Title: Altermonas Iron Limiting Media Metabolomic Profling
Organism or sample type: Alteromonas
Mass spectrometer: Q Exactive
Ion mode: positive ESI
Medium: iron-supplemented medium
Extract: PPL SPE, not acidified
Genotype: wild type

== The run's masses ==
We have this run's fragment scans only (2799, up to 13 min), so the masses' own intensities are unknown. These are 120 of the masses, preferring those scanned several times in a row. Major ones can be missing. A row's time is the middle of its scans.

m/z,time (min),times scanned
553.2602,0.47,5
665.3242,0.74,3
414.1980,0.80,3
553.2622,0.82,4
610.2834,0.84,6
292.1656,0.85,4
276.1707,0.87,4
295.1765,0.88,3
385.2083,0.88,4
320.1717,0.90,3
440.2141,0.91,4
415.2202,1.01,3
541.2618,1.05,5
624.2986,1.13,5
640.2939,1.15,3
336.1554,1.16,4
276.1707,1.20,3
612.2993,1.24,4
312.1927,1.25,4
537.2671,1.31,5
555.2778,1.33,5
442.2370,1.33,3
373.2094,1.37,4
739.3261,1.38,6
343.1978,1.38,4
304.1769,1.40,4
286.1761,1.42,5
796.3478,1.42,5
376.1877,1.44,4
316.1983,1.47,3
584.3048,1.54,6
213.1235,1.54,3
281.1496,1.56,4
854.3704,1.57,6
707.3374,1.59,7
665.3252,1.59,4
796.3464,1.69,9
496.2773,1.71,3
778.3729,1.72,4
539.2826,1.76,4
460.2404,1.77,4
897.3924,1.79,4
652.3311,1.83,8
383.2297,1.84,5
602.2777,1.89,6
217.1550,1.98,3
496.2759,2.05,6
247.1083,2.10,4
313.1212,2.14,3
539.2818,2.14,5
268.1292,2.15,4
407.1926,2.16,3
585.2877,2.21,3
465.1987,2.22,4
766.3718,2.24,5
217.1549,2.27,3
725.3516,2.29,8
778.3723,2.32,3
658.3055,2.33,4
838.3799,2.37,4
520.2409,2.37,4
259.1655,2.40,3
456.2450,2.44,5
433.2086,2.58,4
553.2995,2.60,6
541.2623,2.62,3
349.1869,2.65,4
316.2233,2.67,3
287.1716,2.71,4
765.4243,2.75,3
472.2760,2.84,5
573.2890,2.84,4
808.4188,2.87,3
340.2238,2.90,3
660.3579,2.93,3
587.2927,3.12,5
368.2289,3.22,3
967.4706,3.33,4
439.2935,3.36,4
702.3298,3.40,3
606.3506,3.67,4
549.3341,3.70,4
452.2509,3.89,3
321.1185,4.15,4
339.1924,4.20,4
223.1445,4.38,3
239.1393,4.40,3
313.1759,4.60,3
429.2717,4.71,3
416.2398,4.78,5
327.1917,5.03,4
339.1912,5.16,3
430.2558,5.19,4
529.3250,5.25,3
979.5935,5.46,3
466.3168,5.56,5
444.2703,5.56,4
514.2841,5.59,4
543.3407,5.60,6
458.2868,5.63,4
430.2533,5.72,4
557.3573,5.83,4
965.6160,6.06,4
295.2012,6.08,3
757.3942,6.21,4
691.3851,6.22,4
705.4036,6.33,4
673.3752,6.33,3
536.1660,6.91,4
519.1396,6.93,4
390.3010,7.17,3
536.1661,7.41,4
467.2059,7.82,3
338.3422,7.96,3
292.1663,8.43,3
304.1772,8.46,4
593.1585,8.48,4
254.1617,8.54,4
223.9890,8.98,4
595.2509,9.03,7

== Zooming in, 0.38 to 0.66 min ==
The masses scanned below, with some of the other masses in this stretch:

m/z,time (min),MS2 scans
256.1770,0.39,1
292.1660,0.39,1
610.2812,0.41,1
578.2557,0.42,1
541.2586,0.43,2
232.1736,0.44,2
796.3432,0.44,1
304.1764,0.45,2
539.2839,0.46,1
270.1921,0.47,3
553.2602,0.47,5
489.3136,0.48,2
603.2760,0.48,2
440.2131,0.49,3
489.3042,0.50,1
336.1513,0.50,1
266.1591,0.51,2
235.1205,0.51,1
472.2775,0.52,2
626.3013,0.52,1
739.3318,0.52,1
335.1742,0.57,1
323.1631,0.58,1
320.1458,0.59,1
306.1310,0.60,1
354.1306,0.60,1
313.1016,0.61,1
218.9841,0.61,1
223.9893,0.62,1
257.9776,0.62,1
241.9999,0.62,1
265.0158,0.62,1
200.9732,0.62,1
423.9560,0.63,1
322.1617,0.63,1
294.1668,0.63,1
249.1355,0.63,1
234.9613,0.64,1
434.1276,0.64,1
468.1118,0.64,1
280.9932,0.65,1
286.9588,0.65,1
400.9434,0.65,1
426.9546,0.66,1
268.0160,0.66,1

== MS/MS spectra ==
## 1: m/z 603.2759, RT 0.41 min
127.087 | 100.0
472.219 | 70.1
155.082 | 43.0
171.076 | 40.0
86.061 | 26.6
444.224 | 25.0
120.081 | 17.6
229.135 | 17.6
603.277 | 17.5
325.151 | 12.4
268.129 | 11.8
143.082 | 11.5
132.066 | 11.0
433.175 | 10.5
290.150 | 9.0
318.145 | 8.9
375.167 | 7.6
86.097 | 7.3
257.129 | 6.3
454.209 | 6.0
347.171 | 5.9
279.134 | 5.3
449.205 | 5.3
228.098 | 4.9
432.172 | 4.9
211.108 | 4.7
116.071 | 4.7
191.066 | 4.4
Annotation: C28H39N6O9+; most likely C28H38N6O9 as [M+H]+. No structure assigned. Confidence 0.98.
Ranked candidates for C28H38N6O9 [M+H]+:
NCC(=O)N1CCCC1C(=O)N1CC(O)CC1C(=O)NCC(=O)NC(Cc1ccccc1)C(=O)N1CC(O)CC1C(=O)O (in silico), p=0.17
NCC(=O)N1CCCC1C(=O)NC(Cc1ccc(O)cc1)C(=O)NCC(=O)N1CCCC1C(=O)N1CC(O)CC1C(=O)O, p=0.03
none of these, p=0.80
Peak formulas, by exact mass:
86.061 C4H8NO+
86.097 C5H12N+
116.071 C5H10NO2+
120.081 C8H10N+
127.087 C6H11N2O+
132.066 C5H10NO3+
143.082 C6H11N2O2+
155.082 C7H11N2O2+
171.076 C7H11N2O3+
191.066 C6H11N2O5+
211.108 C10H15N2O3+
228.098 C9H14N3O4+
229.135 C14H17N2O+
257.129 C15H17N2O2+
268.129 C12H18N3O4+
290.150 C15H20N3O3+
318.145 C16H20N3O4+
432.172 C16H26N5O9+
433.175 C25H25N2O5+
472.219 C23H30N5O6+
603.277 precursor

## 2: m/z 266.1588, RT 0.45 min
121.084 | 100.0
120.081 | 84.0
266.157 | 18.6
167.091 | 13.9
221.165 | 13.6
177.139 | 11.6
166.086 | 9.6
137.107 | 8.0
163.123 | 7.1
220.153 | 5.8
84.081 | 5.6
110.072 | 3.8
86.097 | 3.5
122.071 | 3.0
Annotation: Tentative composition C14H21N2O3+. The selected precursor is its M+1 isotope peak.

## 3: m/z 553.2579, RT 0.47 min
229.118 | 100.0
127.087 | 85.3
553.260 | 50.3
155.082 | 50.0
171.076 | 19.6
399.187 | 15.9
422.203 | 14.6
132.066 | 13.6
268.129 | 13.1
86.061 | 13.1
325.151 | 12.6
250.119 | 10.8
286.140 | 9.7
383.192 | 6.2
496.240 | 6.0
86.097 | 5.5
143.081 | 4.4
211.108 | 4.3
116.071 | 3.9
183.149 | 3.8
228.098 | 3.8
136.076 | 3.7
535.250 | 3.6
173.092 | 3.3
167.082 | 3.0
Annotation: Tentatively NCC(=O)N1CCCC1C(=O)N1CC(O)CC1C(=O)NCC(=O)N1CCCC1C(=O)N1CC(O)CC1C(=O)O or a related isomer (C24H36N6O9, [M+H]+). Confidence 0.55. Likely class: Carboxylic acids and derivatives.
Peak formulas, by exact mass:
86.061 C4H8NO+
86.097 C5H12N+
127.087 C6H11N2O+
132.066 C5H10NO3+
143.081 C6H11N2O2+
155.082 C7H11N2O2+
171.076 C7H11N2O3+
211.108 C10H15N2O3+
229.118 C10H17N2O4+
250.119 C12H16N3O3+
268.129 C12H18N3O4+
286.140 C12H20N3O5+
383.192 C17H27N4O6+
399.187 C17H27N4O7+
422.203 C19H28N5O6+
496.240 C22H34N5O8+ (loss of C2H3NO)
553.260 precursor

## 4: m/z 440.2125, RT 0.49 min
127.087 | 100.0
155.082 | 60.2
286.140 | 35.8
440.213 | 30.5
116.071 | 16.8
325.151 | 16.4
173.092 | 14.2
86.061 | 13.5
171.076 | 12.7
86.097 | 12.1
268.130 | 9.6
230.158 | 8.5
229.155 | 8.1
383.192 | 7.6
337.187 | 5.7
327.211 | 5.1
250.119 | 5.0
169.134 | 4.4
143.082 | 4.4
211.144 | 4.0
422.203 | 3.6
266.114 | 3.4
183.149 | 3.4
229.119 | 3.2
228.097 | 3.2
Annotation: [M+H]+ of C19H29N5O7; probably NCC(=O)N1CCCC1C(=O)N1CC(O)CC1C(=O)NCC(=O)N1CCCC1C(=O)O or a near isomer. Confidence 0.70.
Peak formulas, by exact mass:
86.061 C4H8NO+
86.097 C5H12N+
116.071 C5H10NO2+
127.087 C6H11N2O+
143.082 C6H11N2O2+
155.082 C7H11N2O2+
169.134 C9H17N2O+
171.076 C7H11N2O3+
173.092 C7H13N2O3+
211.144 C11H19N2O2+
229.155 C11H21N2O3+
250.119 C12H16N3O3+
268.130 C12H18N3O4+
286.140 C12H20N3O5+
325.151 C14H21N4O5+
337.187 C16H25N4O4+
383.192 C17H27N4O6+ (loss of C2H3NO)
440.213 precursor

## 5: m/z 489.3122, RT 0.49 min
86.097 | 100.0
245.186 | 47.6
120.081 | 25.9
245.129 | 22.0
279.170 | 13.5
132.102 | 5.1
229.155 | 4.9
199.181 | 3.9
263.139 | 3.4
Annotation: Tentative formulas, best first: C31H41N2O3+, score 0.56. The first would be C31H40N2O3 as [M+H]+. Assuming C31H41N2O3+: assigned product ions: 279.170 C15H23N2O3+, 245.186 C12H25N2O3+, 245.129 C14H17N2O2+, 229.155 C11H21N2O3+, 132.102 C6H14NO2+, 120.081 C8H10N+, 86.097 C5H12N+.

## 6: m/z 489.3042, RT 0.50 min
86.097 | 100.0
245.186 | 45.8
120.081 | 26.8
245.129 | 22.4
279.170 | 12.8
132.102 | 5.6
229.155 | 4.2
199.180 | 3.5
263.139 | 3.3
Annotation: Small ions: 132.102 C6H14NO2+, 120.081 C8H10N+, 86.097 C5H12N+. Commonly read as 120.081 (phenylalanine immonium), 86.097 (leucine or isoleucine immonium), though other structures fit.

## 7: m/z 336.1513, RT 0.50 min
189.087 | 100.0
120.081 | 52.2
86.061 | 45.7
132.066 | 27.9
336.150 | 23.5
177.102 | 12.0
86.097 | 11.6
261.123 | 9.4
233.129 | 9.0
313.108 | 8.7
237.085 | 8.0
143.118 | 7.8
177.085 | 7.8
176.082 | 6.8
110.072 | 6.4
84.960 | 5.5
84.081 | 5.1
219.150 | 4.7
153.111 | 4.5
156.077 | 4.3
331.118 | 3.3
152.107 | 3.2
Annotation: Small ions: 132.066 C5H10NO3+, 120.081 C8H10N+, 86.097 C5H12N+, 86.061 C4H8NO+, 84.081 C5H10N+. Commonly read as 120.081 (phenylalanine immonium), though other structures fit.

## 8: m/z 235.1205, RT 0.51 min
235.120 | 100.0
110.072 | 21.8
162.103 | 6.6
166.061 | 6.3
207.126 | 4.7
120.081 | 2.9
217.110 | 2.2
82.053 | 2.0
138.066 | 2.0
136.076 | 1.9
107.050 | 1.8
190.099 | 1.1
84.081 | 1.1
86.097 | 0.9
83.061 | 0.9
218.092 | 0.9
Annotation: Level 3: C11H14N4O2 | [M+H]+ | Cyclo(his-pro) or isomer | O=C1NC(Cc2cnc[nH]2)C(=O)N2CCCC12. (Carboxylic acids and derivatives).
Peak formulas, by exact mass:
110.072 C5H8N3+
138.066 C6H8N3O+ (loss of C5H7NO)
162.103 C9H12N3+ (loss of C2H3NO2)
166.061 C7H8N3O2+ (loss of C4H7N)
190.099 C10H12N3O+ (loss of CH3NO)
235.120 precursor

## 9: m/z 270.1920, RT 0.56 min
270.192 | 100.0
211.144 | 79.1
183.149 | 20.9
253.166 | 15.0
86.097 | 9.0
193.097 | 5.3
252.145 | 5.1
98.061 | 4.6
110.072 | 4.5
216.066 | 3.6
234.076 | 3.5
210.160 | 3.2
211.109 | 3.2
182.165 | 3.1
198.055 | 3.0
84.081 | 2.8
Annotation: Tentatively cyclo(L-Leu-Arg), CC(C)CC1NC(=O)C(CCCNC(=N)N)NC1=O or a related isomer (C12H23N5O2, [M+H]+). Confidence 0.50. Likely class: Carboxylic acids and derivatives.
Ranked candidates for C12H23N5O2 [M+H]+:
cyclo(L-Leu-Arg), CC(C)CC1NC(=O)C(CCCNC(=N)N)NC1=O, p=0.36
CCC(C)C1NC(=O)C(CCCNC(=N)N)NC1=O (in silico), p=0.08
none of these, p=0.56
Peak formulas, by exact mass:
86.097 C5H12N+
98.061 C5H8NO+
110.072 C5H8N3+
183.149 C10H19N2O+ (loss of C2H5N3O)
210.160 C11H20N3O+ (loss of CH4N2O)
211.144 C11H19N2O2+ (loss of CH5N3)
253.166 C12H21N4O2+ (loss of NH3)
270.192 precursor

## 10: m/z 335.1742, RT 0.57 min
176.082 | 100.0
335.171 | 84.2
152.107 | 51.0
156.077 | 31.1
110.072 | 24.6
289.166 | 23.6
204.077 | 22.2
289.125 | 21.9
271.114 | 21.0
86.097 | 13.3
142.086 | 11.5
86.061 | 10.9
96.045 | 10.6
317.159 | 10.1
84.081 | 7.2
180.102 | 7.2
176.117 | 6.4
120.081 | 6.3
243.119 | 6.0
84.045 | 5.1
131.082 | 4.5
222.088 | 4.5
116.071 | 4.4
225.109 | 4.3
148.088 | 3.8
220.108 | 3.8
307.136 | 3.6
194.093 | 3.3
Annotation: The ion is C16H23N4O4+. Confidence 0.99. Likely class: Carboxylic acids and derivatives.
Peak formulas, by exact mass:
84.045 C4H6NO+
84.081 C5H10N+
86.061 C4H8NO+
86.097 C5H12N+
96.045 C5H6NO+
110.072 C5H8N3+
116.071 C5H10NO2+
120.081 C8H10N+
131.082 C5H11N2O2+
142.086 C7H12NO2+
152.107 C9H14NO+
156.077 C6H10N3O2+
176.082 C9H10N3O+
180.102 C10H14NO2+
204.077 C10H10N3O2+
222.088 C10H12N3O3+
289.166 C15H21N4O2+ (loss of CH2O2)
335.171 precursor

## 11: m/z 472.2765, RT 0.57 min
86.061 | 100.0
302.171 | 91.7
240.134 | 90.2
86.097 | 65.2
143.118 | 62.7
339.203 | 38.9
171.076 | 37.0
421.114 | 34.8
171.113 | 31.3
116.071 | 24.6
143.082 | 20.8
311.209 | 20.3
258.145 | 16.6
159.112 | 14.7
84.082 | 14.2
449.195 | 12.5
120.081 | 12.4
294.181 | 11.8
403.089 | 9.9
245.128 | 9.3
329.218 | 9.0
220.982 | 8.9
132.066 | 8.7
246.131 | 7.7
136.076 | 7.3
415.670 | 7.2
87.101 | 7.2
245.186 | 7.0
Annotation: Small ions: 171.076 C7H11N2O3+, 143.082 C6H11N2O2+, 132.066 C5H10NO3+, 120.081 C8H10N+, 116.071 C5H10NO2+, 86.097 C5H12N+, 86.061 C4H8NO+, 84.082 C5H10N+. Commonly read as 86.097 (leucine or isoleucine immonium), though other structures fit.

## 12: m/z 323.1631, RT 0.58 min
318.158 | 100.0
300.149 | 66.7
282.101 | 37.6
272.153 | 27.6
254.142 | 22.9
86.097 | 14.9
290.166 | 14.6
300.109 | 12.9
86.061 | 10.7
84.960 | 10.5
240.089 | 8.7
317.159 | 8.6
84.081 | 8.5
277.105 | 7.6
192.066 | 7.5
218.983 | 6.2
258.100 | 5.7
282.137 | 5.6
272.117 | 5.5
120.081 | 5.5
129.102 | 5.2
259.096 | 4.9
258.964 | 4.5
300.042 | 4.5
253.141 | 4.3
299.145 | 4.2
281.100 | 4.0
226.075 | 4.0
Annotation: Reads as metal adduct ion. Confidence 0.54.

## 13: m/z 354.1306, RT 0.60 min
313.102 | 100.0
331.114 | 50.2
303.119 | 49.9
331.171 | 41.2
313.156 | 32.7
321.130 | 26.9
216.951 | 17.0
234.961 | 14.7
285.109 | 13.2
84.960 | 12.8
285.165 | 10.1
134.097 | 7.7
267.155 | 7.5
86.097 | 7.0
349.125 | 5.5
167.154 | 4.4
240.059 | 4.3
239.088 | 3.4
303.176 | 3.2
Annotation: Small ions: 134.097 C9H12N+, 86.097 C5H12N+.

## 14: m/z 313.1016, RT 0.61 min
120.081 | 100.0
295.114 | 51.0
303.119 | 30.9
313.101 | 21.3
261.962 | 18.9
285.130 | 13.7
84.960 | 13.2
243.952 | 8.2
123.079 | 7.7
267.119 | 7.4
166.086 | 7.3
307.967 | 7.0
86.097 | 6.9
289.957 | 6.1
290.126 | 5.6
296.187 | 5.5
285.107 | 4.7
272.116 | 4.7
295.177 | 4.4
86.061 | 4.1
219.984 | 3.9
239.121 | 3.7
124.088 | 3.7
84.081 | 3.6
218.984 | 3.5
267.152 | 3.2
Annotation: Small ions: 120.081 C8H10N+, 86.097 C5H12N+. Commonly read as 120.081 (phenylalanine immonium), though other structures fit.

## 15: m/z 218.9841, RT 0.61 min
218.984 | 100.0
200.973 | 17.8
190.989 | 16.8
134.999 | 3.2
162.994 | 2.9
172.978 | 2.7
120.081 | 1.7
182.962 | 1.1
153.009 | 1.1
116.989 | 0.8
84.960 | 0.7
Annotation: Tentative composition C7H4N2NaO3S+. This spectrum alone may not be enough to confirm it. Confidence 0.69.
Peak formulas, by exact mass:
134.999 C4H4N2NaS+ (loss of C3O3)
162.994 C5H4N2NaOS+ (loss of C2O2)
190.989 C6H4N2NaO2S+ (loss of CO)
218.984 precursor

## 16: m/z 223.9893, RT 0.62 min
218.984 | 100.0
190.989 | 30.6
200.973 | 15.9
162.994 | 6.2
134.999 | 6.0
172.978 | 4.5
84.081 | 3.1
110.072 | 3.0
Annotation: Reads as metal adduct ion. Confidence 0.58.

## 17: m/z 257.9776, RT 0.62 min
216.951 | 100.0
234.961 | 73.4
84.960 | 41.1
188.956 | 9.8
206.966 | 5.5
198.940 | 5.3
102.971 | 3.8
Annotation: Reads as inorganic or metal-containing ion. Confidence 0.80.

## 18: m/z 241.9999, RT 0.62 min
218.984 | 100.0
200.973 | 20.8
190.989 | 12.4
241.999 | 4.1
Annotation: Reads as inorganic or metal-containing ion. Confidence 0.80.

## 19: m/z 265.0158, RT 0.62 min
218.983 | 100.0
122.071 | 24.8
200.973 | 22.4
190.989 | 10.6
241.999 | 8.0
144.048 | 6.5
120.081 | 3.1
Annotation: Reads as metal adduct ion. Confidence 0.66.

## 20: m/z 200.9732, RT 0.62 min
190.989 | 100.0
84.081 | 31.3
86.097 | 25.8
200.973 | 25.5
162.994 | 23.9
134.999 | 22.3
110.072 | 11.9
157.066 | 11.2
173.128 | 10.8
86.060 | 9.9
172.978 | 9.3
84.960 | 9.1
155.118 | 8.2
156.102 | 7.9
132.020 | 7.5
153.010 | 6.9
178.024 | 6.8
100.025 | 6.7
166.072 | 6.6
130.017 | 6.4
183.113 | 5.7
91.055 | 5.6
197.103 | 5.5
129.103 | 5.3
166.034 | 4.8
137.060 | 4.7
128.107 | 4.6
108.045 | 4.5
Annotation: Unknown.

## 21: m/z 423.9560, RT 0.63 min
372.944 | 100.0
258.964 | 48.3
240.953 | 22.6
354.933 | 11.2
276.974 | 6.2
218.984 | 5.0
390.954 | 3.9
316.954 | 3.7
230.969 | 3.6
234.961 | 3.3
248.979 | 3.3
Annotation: Reads as inorganic or metal-containing ion. Confidence 0.80.

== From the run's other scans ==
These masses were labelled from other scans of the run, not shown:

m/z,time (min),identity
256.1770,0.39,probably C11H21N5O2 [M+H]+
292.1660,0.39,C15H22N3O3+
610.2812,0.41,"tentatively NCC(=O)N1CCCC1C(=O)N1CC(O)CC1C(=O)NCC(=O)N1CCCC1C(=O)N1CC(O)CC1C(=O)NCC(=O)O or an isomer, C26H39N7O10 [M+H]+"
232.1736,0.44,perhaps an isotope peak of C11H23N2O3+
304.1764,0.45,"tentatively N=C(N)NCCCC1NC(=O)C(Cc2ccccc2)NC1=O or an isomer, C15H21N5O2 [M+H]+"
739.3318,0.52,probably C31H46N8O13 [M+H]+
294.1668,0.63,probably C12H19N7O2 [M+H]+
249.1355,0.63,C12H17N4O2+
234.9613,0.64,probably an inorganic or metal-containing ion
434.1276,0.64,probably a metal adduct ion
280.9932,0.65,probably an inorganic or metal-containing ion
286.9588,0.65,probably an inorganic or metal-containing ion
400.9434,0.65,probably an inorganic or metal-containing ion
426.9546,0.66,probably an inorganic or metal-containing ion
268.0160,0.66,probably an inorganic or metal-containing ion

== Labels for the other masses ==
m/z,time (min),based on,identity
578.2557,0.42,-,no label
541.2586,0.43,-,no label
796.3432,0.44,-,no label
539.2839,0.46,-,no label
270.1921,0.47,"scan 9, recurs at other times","tentatively cyclo(L-Leu-Arg) or an isomer, C12H23N5O2 [M+H]+ (perhaps background, or a peak's tail)"
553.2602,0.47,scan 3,"tentatively NCC(=O)N1CCCC1C(=O)N1CC(O)CC1C(=O)NCC(=O)N1CCCC1C(=O)N1CC(O)CC1C(=O)O or an isomer, C24H36N6O9 [M+H]+"
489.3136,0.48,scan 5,no label
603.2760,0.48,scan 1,probably C28H38N6O9 [M+H]+
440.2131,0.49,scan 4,"likely NCC(=O)N1CCCC1C(=O)N1CC(O)CC1C(=O)NCC(=O)N1CCCC1C(=O)O or an isomer, C19H29N5O7 [M+H]+"
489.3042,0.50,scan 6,no label
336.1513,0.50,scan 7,no label
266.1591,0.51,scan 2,perhaps an isotope peak of C14H21N2O3+
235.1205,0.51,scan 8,"tentatively Cyclo(his-pro) or an isomer, C11H14N4O2 [M+H]+"
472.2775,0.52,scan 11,no label
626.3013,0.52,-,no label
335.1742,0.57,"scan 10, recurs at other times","C16H23N4O4+ (perhaps background, or a peak's tail)"
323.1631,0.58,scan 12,probably a metal adduct ion
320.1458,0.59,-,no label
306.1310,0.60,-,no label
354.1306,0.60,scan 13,no label
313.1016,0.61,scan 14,no label
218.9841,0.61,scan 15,tentatively C7H4N2NaO3S+
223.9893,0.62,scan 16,probably a metal adduct ion
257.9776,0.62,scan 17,probably an inorganic or metal-containing ion
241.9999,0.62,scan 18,probably an inorganic or metal-containing ion
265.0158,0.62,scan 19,probably a metal adduct ion
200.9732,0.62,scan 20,no label
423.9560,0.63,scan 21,probably an inorganic or metal-containing ion
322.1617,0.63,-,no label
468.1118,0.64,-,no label